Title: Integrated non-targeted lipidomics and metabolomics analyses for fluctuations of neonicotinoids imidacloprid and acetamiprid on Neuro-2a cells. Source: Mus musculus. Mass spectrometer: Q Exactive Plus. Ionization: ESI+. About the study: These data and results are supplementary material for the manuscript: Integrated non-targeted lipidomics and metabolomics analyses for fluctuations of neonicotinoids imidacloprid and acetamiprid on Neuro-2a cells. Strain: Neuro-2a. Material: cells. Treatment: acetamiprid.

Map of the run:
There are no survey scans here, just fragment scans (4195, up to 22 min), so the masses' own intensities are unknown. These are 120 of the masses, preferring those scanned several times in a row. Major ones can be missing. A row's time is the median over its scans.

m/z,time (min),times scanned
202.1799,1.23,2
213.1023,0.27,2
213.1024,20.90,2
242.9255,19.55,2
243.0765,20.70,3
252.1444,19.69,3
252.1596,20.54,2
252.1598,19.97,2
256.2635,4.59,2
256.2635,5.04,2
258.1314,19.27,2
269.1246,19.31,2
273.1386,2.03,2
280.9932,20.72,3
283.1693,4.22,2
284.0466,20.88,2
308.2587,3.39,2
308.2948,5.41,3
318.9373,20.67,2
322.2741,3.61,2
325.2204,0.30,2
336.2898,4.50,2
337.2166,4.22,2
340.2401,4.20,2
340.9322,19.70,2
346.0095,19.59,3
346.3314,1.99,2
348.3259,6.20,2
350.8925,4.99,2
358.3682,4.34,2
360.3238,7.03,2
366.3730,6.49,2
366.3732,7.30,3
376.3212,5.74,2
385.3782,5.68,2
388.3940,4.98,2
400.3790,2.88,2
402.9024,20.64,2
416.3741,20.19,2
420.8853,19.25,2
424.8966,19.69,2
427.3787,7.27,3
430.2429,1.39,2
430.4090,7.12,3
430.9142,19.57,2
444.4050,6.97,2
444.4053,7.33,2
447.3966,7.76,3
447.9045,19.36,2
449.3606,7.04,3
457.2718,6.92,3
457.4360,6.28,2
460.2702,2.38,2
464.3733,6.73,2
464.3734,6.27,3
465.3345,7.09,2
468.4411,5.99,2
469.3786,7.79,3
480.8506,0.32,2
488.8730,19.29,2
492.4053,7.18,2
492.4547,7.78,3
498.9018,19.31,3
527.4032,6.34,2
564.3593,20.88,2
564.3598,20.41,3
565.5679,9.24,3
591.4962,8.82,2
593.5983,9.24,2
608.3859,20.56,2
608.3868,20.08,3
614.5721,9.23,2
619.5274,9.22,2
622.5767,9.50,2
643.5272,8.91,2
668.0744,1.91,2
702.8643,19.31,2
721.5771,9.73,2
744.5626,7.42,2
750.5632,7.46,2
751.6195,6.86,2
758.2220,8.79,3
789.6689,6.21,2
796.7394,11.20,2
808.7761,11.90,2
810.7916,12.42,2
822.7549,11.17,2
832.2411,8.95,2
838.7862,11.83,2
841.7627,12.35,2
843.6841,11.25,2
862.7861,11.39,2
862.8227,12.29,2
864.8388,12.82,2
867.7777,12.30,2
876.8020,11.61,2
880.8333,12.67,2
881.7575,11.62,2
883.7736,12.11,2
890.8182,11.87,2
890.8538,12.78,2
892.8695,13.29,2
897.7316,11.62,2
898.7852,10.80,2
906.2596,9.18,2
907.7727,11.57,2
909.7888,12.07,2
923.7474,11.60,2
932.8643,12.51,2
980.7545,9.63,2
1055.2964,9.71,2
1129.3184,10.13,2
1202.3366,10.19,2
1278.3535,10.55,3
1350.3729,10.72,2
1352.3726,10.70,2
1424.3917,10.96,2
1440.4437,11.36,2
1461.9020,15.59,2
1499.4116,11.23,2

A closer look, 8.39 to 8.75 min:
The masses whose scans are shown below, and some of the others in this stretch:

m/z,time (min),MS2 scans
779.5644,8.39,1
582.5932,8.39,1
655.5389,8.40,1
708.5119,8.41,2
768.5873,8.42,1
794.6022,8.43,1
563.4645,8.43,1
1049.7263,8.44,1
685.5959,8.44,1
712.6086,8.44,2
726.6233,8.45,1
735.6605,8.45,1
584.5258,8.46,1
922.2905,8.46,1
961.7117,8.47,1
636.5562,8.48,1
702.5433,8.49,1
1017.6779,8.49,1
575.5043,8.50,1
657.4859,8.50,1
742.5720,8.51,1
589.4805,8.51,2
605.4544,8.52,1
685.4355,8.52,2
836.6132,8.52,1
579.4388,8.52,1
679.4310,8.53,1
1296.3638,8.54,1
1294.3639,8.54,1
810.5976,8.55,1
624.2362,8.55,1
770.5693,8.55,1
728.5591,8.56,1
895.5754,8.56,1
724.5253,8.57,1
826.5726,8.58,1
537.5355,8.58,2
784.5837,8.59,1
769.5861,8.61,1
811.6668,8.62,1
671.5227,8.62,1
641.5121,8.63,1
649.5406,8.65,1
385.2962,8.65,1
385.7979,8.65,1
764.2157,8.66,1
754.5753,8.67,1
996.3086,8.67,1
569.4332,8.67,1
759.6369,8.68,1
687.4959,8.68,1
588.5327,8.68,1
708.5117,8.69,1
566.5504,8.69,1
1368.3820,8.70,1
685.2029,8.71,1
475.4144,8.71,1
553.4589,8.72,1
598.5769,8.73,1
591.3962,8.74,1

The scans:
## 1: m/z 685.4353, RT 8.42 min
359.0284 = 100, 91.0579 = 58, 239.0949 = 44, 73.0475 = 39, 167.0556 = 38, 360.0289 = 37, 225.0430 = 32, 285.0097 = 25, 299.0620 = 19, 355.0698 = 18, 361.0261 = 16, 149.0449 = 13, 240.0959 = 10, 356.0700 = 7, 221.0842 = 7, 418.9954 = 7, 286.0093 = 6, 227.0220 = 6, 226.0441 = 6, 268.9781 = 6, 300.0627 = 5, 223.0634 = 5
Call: Reads as siloxane background ion. This scan alone may not settle the call. (p = 0.93)

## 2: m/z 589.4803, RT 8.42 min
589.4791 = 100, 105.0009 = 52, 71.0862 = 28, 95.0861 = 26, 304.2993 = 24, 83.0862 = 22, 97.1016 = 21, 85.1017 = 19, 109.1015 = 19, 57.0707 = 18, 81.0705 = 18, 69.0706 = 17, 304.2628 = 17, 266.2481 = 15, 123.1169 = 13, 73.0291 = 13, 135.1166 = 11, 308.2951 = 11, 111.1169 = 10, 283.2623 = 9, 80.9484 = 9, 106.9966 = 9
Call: Best ion formula, uncertain: C35H66NaO5+. (p = 0.80).
Peaks: 589.4791: C35H66NaO5+ (precursor); 135.1166: C10H15+; 111.1169: C8H15+; 109.1015: C8H13+; 97.1016: C7H13+; 95.0861: C7H11+; 85.1017: C6H13+; 83.0862: C6H11+; 81.0705: C6H9+; 73.0291: C3H5O2+; 71.0862: C5H11+; 69.0706: C5H9+; 57.0707: C4H9+

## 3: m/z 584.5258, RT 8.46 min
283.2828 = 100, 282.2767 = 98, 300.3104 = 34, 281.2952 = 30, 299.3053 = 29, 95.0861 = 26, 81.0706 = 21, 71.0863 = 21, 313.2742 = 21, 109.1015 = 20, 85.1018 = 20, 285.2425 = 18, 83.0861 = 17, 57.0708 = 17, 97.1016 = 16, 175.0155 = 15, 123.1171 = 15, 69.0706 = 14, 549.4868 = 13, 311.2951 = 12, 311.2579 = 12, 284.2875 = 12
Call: Level 3: DG 32:1 | C35H66O5 | [M+NH4]+. Only the total of carbons and double bonds is known.
Peaks: 313.2742: C19H37O3+; 311.2951: C20H39O2+; 285.2425: C17H33O3+; 109.1015: C8H13+; 97.1016: C7H13+; 95.0861: C7H11+; 85.1018: C6H13+; 83.0861: C6H11+; 81.0706: C6H9+; 71.0863: C5H11+; 69.0706: C5H9+; 57.0708: C4H9+

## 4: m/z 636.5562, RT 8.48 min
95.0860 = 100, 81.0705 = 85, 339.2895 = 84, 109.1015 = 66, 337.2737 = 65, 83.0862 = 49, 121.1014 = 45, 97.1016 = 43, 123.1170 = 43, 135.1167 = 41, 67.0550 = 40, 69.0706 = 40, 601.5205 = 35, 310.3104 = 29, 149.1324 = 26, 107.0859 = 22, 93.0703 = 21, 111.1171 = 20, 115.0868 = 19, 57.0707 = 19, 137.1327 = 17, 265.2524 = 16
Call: The ion is C39H74NO5+. (p = 1.00).
Peaks: 601.5205: C39H69O4+ (H2O + NH3 lost); 339.2895: C21H39O3+; 337.2737: C21H37O3+; 310.3104: C20H40NO+; 265.2524: C18H33O+; 149.1324: C11H17+; 137.1327: C10H17+; 135.1167: C10H15+; 121.1014: C9H13+; 111.1171: C8H15+; 109.1015: C8H13+; 107.0859: C8H11+; 97.1016: C7H13+; 95.0860: C7H11+; 93.0703: C7H9+; 83.0862: C6H11+; 81.0705: C6H9+; 69.0706: C5H9+; 67.0550: C5H7+; 57.0707: C4H9+

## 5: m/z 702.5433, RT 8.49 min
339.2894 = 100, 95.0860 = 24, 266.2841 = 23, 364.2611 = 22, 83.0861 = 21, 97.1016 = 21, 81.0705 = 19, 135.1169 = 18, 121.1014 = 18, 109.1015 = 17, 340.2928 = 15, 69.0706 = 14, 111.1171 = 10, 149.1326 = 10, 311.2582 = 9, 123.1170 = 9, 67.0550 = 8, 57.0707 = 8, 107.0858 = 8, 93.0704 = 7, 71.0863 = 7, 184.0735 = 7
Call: The ion is C39H77NO7P+. (p = 1.00).
Peaks: 364.2611: C18H39NO4P+; 339.2894: C21H39O3+; 311.2582: C19H35O3+; 266.2841: C18H36N+; 184.0735: C5H15NO4P+; 149.1326: C11H17+; 135.1169: C10H15+; 121.1014: C9H13+; 111.1171: C8H15+; 109.1015: C8H13+; 107.0858: C8H11+; 97.1016: C7H13+; 95.0860: C7H11+; 93.0704: C7H9+; 83.0861: C6H11+; 81.0705: C6H9+; 71.0863: C5H11+; 69.0706: C5H9+; 67.0550: C5H7+; 57.0707: C4H9+

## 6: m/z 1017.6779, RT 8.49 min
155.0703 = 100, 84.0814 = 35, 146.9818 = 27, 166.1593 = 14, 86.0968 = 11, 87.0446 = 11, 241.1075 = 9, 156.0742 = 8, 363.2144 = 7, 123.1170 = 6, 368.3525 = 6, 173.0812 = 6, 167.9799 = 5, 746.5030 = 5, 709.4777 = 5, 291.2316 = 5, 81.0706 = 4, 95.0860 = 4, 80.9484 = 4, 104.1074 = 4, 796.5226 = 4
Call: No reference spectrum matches. No formula scored well. Small ions: 166.1593 C11H20N+, 155.0703 C8H11O3+, 87.0446 C4H7O2+, 86.0968 C5H12N+, 84.0814 C5H10N+.

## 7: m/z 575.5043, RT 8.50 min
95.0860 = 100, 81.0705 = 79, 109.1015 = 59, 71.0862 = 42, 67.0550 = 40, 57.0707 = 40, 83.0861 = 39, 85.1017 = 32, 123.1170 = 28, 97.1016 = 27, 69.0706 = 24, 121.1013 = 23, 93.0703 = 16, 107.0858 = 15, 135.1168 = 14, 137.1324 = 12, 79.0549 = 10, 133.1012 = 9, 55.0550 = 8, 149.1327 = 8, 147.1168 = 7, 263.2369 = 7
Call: The ion is C37H67O4+. (p = 1.00).
Peaks: 263.2369: C18H31O+; 149.1327: C11H17+; 147.1168: C11H15+; 137.1324: C10H17+; 135.1168: C10H15+; 133.1012: C10H13+; 121.1013: C9H13+; 109.1015: C8H13+; 107.0858: C8H11+; 97.1016: C7H13+; 95.0860: C7H11+; 93.0703: C7H9+; 85.1017: C6H13+; 83.0861: C6H11+; 81.0705: C6H9+; 79.0549: C6H7+; 71.0862: C5H11+; 69.0706: C5H9+; 67.0550: C5H7+; 57.0707: C4H9+; 55.0550: C4H7+

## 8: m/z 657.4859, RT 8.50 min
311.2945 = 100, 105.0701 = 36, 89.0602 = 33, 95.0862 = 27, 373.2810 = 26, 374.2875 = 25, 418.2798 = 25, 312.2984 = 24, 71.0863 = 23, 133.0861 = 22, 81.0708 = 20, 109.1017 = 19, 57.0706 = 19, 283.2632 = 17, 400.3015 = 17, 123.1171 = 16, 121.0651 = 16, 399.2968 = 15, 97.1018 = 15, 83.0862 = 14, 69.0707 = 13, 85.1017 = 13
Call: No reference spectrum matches. No formula scored well. Small ions: 133.0861 C6H13O3+, 121.0651 C8H9O+, 109.1017 C8H13+, 105.0701 C8H9+, 97.1018 C7H13+, 95.0862 C7H11+, 89.0602 C4H9O2+, 85.1017 C6H13+, 83.0862 C6H11+, 57.0706 C4H9+.

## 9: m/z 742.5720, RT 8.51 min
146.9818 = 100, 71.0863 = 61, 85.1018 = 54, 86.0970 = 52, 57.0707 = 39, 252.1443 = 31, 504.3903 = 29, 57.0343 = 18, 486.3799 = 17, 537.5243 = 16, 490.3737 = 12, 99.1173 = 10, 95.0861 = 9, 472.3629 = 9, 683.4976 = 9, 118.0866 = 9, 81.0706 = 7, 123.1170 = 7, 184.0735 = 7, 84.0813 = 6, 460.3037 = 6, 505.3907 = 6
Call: Likely formula C40H82NO7P ([M+Na]+, ion C40H82NNaO7P+). (p = 0.82).
Peaks: 537.5243: C35H69O3+; 146.9818: C2H5NaO4P+; 118.0866: C5H12NO2+; 99.1173: C7H15+; 95.0861: C7H11+; 86.0970: C5H12N+; 85.1018: C6H13+; 84.0813: C5H10N+; 81.0706: C6H9+; 71.0863: C5H11+; 57.0707: C4H9+; 57.0343: C3H5O+

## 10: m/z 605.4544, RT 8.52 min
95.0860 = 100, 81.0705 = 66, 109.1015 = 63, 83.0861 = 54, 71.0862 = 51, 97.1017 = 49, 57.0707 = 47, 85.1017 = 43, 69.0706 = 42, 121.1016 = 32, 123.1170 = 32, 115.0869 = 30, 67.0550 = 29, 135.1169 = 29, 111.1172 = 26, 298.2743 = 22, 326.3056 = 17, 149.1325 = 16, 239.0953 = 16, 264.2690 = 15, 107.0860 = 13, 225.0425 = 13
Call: Comes out with scan 3, and the two masses fit one molecule, C35H66O5, as [M+NH4]+ there and [M+K]+ here. That would make the ion C35H66KO5+.
Peaks: 149.1325: C11H17+; 135.1169: C10H15+; 121.1016: C9H13+; 111.1172: C8H15+; 109.1015: C8H13+; 107.0860: C8H11+; 97.1017: C7H13+; 95.0860: C7H11+; 85.1017: C6H13+; 83.0861: C6H11+; 81.0705: C6H9+; 71.0862: C5H11+; 69.0706: C5H9+; 67.0550: C5H7+; 57.0707: C4H9+

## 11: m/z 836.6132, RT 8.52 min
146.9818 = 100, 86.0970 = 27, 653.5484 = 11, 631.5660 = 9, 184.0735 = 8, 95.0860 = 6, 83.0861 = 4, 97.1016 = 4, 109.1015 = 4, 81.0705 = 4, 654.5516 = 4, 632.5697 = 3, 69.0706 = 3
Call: Likely formula C46H88NO8P ([M+Na]+, ion C46H88NNaO8P+). (p = 0.87).
Peaks: 146.9818: C2H5NaO4P+; 109.1015: C8H13+; 97.1016: C7H13+; 95.0860: C7H11+; 86.0970: C5H12N+; 83.0861: C6H11+

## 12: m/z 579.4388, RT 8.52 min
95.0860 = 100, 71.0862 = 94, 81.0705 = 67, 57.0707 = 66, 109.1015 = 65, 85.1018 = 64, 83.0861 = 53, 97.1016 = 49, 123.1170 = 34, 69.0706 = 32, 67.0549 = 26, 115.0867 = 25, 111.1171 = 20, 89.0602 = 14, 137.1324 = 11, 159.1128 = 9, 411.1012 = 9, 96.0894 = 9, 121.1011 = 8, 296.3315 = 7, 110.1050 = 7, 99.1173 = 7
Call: A weak lead: LPA 28:0, C31H63O7P, [M+H]+. (p = 0.51).
Peaks: 137.1324: C10H17+; 121.1011: C9H13+; 111.1171: C8H15+; 109.1015: C8H13+; 99.1173: C7H15+; 97.1016: C7H13+; 95.0860: C7H11+; 85.1018: C6H13+; 83.0861: C6H11+; 81.0705: C6H9+; 71.0862: C5H11+; 69.0706: C5H9+; 67.0549: C5H7+; 57.0707: C4H9+

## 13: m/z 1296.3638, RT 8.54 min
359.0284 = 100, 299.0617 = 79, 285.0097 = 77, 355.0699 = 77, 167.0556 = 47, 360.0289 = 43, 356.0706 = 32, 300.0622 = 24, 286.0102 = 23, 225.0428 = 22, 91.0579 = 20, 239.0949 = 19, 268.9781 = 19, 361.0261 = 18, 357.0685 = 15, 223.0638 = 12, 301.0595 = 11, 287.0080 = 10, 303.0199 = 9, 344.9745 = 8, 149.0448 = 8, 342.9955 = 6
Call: Reads as siloxane background ion. (p = 0.95)

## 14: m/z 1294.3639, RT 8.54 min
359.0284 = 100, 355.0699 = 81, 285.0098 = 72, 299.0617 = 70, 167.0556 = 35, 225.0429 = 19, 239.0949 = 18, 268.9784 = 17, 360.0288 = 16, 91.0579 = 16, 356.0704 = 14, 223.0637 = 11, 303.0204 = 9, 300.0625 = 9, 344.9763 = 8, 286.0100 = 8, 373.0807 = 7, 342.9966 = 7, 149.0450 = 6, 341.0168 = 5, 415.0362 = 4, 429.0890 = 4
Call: Reads as siloxane background ion. (p = 0.95)

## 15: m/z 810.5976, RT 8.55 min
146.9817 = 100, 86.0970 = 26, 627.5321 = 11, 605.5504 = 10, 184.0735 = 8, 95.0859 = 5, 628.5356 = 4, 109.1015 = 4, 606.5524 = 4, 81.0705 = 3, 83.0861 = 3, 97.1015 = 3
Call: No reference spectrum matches. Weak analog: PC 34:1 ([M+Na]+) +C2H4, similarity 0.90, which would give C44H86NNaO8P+. No formula scored well. Small ions: 86.0970 C5H12N+.

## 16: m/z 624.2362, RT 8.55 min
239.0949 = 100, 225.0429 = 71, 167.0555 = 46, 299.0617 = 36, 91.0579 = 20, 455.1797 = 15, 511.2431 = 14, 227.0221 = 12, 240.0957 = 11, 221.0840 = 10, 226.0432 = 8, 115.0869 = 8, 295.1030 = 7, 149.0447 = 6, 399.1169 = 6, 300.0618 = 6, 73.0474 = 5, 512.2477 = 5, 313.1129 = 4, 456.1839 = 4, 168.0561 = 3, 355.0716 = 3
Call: Reads as siloxane background ion. (p = 0.95)

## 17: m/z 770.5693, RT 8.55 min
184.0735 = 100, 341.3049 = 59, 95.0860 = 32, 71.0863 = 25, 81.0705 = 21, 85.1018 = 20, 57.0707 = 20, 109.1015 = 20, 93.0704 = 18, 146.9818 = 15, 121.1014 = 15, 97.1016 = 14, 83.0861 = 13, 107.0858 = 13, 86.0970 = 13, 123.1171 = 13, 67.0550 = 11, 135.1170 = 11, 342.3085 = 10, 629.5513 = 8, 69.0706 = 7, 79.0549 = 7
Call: The ion is C43H81NO8P+. (p = 1.00). Class: Glycerophospholipids.
Peaks: 629.5513: C41H73O4+; 341.3049: C21H41O3+; 184.0735: C5H15NO4P+; 135.1170: C10H15+; 121.1014: C9H13+; 109.1015: C8H13+; 107.0858: C8H11+; 97.1016: C7H13+; 95.0860: C7H11+; 93.0704: C7H9+; 86.0970: C5H12N+; 85.1018: C6H13+; 83.0861: C6H11+; 81.0705: C6H9+; 79.0549: C6H7+; 71.0863: C5H11+; 69.0706: C5H9+; 67.0550: C5H7+; 57.0707: C4H9+

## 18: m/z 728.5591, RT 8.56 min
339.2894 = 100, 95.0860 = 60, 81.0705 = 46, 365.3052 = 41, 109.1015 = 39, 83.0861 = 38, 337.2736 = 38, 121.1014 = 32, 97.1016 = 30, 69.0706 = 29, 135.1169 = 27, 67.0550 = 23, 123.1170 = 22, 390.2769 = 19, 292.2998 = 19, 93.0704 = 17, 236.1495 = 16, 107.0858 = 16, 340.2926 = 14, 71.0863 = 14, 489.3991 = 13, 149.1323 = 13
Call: Likely formula C41H78NO7P ([M+H]+, ion C41H79NO7P+). (p = 0.95).
Peaks: 390.2769: C20H41NO4P+; 365.3052: C23H41O3+; 339.2894: C21H39O3+; 337.2736: C21H37O3+; 292.2998: C20H38N+; 149.1323: C11H17+; 135.1169: C10H15+; 121.1014: C9H13+; 109.1015: C8H13+; 107.0858: C8H11+; 97.1016: C7H13+; 95.0860: C7H11+; 93.0704: C7H9+; 83.0861: C6H11+; 81.0705: C6H9+; 71.0863: C5H11+; 69.0706: C5H9+; 67.0550: C5H7+

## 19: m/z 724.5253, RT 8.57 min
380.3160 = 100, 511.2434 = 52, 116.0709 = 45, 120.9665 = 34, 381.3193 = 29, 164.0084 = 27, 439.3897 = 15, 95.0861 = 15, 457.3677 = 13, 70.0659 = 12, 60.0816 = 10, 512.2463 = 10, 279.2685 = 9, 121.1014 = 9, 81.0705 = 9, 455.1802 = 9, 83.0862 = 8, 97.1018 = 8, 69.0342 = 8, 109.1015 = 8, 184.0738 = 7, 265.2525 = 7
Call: Probably PE O-34:2, C39H76NO7P, as [M+Na]+. Another ion of the same compound would help confirm this. (p = 0.84).
Peaks: 457.3677: C28H50NaO3+; 380.3160: C23H42NO3+; 279.2685: C19H35O+; 265.2525: C18H33O+; 164.0084: C2H8NNaO4P+; 121.1014: C9H13+; 116.0709: C5H10NO2+; 109.1015: C8H13+; 97.1018: C7H13+; 95.0861: C7H11+; 83.0862: C6H11+; 81.0705: C6H9+; 70.0659: C4H8N+; 69.0342: C4H5O+; 60.0816: C3H10N+

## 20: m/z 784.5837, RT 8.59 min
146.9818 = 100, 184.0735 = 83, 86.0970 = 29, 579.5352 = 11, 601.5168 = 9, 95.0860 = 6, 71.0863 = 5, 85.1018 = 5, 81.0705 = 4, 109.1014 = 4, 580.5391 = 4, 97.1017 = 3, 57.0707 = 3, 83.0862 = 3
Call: C42H84NO8P, [M+Na]+: PC 34:0 or an isomer (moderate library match). Only the total of carbons and double bonds is known.
Peaks: 601.5168: C37H70NaO4+; 146.9818: C2H5NaO4P+; 109.1014: C8H13+; 97.1017: C7H13+; 95.0860: C7H11+; 86.0970: C5H12N+; 85.1018: C6H13+; 83.0862: C6H11+; 81.0705: C6H9+; 71.0863: C5H11+

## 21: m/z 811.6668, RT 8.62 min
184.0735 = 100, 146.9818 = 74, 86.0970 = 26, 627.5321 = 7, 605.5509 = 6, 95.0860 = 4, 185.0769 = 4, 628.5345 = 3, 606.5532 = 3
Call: Probably SM 42:3;O2, C47H91N2O6P, as [M+H]+. (p = 0.90).
Peaks: 184.0735: C5H15NO4P+; 95.0860: C7H11+; 86.0970: C5H12N+

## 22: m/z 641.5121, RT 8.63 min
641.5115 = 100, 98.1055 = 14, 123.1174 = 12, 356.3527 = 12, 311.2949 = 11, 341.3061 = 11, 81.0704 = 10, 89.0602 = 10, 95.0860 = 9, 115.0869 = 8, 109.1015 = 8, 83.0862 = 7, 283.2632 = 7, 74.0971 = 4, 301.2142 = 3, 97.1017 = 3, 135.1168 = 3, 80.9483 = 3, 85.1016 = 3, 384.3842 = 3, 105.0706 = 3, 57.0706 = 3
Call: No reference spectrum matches. No formula scored well. Small ions: 135.1168 C10H15+, 115.0869 C5H11N2O+, 109.1015 C8H13+, 105.0706 C8H9+, 97.1017 C7H13+, 95.0860 C7H11+, 89.0602 C4H9O2+, 85.1016 C6H13+, 83.0862 C6H11+, 81.0704 C6H9+, 74.0971 C4H12N+.

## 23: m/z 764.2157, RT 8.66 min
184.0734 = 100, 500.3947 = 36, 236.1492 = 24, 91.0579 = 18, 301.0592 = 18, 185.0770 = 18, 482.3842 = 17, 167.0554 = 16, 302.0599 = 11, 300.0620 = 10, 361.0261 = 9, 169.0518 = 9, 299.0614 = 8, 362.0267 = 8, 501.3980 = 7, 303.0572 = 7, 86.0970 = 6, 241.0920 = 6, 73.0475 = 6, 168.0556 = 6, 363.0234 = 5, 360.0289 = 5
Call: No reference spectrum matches. No formula scored well. Small ions: 169.0518 C9H5N4+, 168.0556 C10H6N3+, 86.0970 C5H12N+.

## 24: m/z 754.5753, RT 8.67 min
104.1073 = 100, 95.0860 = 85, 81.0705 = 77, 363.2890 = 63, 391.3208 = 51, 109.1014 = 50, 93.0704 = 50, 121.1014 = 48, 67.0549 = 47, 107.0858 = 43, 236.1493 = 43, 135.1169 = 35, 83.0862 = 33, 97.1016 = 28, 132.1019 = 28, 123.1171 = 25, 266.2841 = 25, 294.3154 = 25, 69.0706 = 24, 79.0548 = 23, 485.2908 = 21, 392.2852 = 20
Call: Best ion formula, uncertain: C43H81NO7P+. (p = 0.53).
Peaks: 485.2908: C25H44NO6P+•; 391.3208: C25H43O3+; 294.3154: C20H40N+; 266.2841: C18H36N+; 135.1169: C10H15+; 132.1019: C6H14NO2+; 121.1014: C9H13+; 109.1014: C8H13+; 107.0858: C8H11+; 104.1073: C5H14NO+; 97.1016: C7H13+; 95.0860: C7H11+; 93.0704: C7H9+; 83.0862: C6H11+; 81.0705: C6H9+; 79.0548: C6H7+; 69.0706: C5H9+; 67.0549: C5H7+

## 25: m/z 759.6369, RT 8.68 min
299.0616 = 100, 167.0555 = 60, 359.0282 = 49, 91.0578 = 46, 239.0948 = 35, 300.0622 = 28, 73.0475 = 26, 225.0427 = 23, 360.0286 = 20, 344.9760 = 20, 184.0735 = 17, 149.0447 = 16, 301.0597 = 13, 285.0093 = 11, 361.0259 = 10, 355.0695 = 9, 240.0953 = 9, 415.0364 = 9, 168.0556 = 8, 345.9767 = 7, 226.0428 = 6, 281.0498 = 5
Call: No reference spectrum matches. No formula scored well. Small ions: 168.0556 C10H6N3+, 149.0447 C5H9O5+.

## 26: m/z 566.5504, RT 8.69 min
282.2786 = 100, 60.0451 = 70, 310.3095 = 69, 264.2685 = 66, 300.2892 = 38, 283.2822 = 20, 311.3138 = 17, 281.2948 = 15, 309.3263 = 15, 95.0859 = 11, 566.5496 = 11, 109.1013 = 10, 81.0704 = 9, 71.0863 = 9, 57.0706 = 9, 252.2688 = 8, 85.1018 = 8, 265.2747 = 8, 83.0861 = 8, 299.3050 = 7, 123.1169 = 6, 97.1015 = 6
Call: Level 3: Cer 18:1;O2/18:0 | C36H71NO3 | [M+H]+. Double-bond positions are not determined.
Peaks: 566.5496: C36H72NO3+ (precursor); 264.2685: C18H34N+; 252.2688: C17H34N+; 109.1013: C8H13+; 97.1015: C7H13+; 95.0859: C7H11+; 85.1018: C6H13+; 83.0861: C6H11+; 81.0704: C6H9+; 71.0863: C5H11+; 60.0451: C2H6NO+; 57.0706: C4H9+

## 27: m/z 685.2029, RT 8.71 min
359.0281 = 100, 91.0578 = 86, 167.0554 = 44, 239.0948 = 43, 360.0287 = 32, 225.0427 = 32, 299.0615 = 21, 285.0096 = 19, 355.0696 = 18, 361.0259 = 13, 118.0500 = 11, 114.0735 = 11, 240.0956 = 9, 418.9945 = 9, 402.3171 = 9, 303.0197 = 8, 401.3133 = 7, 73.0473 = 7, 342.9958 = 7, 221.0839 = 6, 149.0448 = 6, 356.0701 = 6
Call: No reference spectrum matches. No formula scored well. Small ions: 149.0448 C5H9O5+, 118.0500 C4H8NO3+.

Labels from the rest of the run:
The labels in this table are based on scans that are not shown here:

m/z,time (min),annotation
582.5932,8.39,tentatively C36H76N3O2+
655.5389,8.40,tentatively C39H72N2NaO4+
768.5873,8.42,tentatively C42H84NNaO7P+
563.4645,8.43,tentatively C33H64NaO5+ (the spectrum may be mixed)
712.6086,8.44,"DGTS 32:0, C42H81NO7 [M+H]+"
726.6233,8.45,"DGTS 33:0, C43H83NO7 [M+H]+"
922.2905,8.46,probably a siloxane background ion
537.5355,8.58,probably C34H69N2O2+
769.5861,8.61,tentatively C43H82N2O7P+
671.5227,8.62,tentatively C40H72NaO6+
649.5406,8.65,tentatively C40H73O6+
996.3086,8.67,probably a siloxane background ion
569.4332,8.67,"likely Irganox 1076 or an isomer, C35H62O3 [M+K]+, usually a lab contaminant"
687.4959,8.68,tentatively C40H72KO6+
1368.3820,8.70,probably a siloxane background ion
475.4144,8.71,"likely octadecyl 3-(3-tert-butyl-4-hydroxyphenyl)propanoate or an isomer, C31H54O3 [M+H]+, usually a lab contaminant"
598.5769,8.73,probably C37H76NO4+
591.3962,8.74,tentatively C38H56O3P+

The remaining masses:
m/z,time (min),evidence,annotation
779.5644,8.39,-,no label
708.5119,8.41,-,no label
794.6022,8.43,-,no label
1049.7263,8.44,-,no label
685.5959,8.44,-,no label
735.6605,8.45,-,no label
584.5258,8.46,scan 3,"DG 32:1, C35H66O5 [M+NH4]+"
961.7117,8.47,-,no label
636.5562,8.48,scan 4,C39H74NO5+
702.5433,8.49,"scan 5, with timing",probably [M+H]+ of the molecule that gives 724.5253 (likely PE O-34:2)
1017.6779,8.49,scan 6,no label
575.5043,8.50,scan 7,C37H67O4+
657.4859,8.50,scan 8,no label
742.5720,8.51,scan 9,probably C40H82NO7P [M+Na]+
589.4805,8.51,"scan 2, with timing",probably [M+Na]+ of the molecule that gives 584.5258 (DG 32:1)
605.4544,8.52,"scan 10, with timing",probably [M+K]+ of the molecule that gives 584.5258 (DG 32:1)
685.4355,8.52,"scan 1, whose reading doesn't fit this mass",no label
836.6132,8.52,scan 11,probably C46H88NO8P [M+Na]+
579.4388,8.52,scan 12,"tentatively LPA 28:0, C31H63O7P [M+H]+"
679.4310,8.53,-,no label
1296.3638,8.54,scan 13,probably a siloxane background ion
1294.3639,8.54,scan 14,probably a siloxane background ion
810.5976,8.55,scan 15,no label
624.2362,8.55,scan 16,probably a siloxane background ion
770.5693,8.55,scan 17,C43H81NO8P+
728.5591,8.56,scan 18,probably C41H78NO7P [M+H]+
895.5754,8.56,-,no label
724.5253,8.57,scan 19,"likely PE O-34:2, C39H76NO7P [M+Na]+"
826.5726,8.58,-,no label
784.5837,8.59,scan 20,"tentatively PC 34:0 or an isomer, C42H84NO8P [M+Na]+"
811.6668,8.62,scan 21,"likely SM 42:3;O2, C47H91N2O6P [M+H]+"
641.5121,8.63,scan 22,no label
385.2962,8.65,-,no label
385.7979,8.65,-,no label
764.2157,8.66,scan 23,no label
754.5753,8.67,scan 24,tentatively C43H81NO7P+
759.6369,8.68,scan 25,no label
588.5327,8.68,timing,probably [M+Na]+ of the molecule that gives 566.5504 (Cer 18:1;O2/18:0)
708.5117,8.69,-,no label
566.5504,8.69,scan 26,"Cer 18:1;O2/18:0, C36H71NO3 [M+H]+"
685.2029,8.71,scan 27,no label
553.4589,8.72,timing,"probably [M+Na]+ of the molecule that gives 569.4332 (likely Irganox 1076 or an isomer), usually a lab contaminant"

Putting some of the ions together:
- At 8.46 min, 3 masses probably come from one molecule, DG 32:1 (C35H66O5): 584.5258 [M+NH4]+, 589.4805 [M+Na]+ and 605.4544 [M+K]+.
- At 8.57 min, 2 masses probably come from one molecule, likely PE O-34:2 (C39H76NO7P): 724.5253 [M+Na]+ and 702.5433 [M+H]+.
- At 8.67 min, 2 masses probably come from one molecule, likely Irganox 1076 or an isomer (C35H62O3), usually a lab contaminant: 569.4332 [M+K]+ and 553.4589 [M+Na]+.
- At 8.69 min, 2 masses probably come from one molecule, Cer 18:1;O2/18:0 (C36H71NO3): 566.5504 [M+H]+ and 588.5327 [M+Na]+.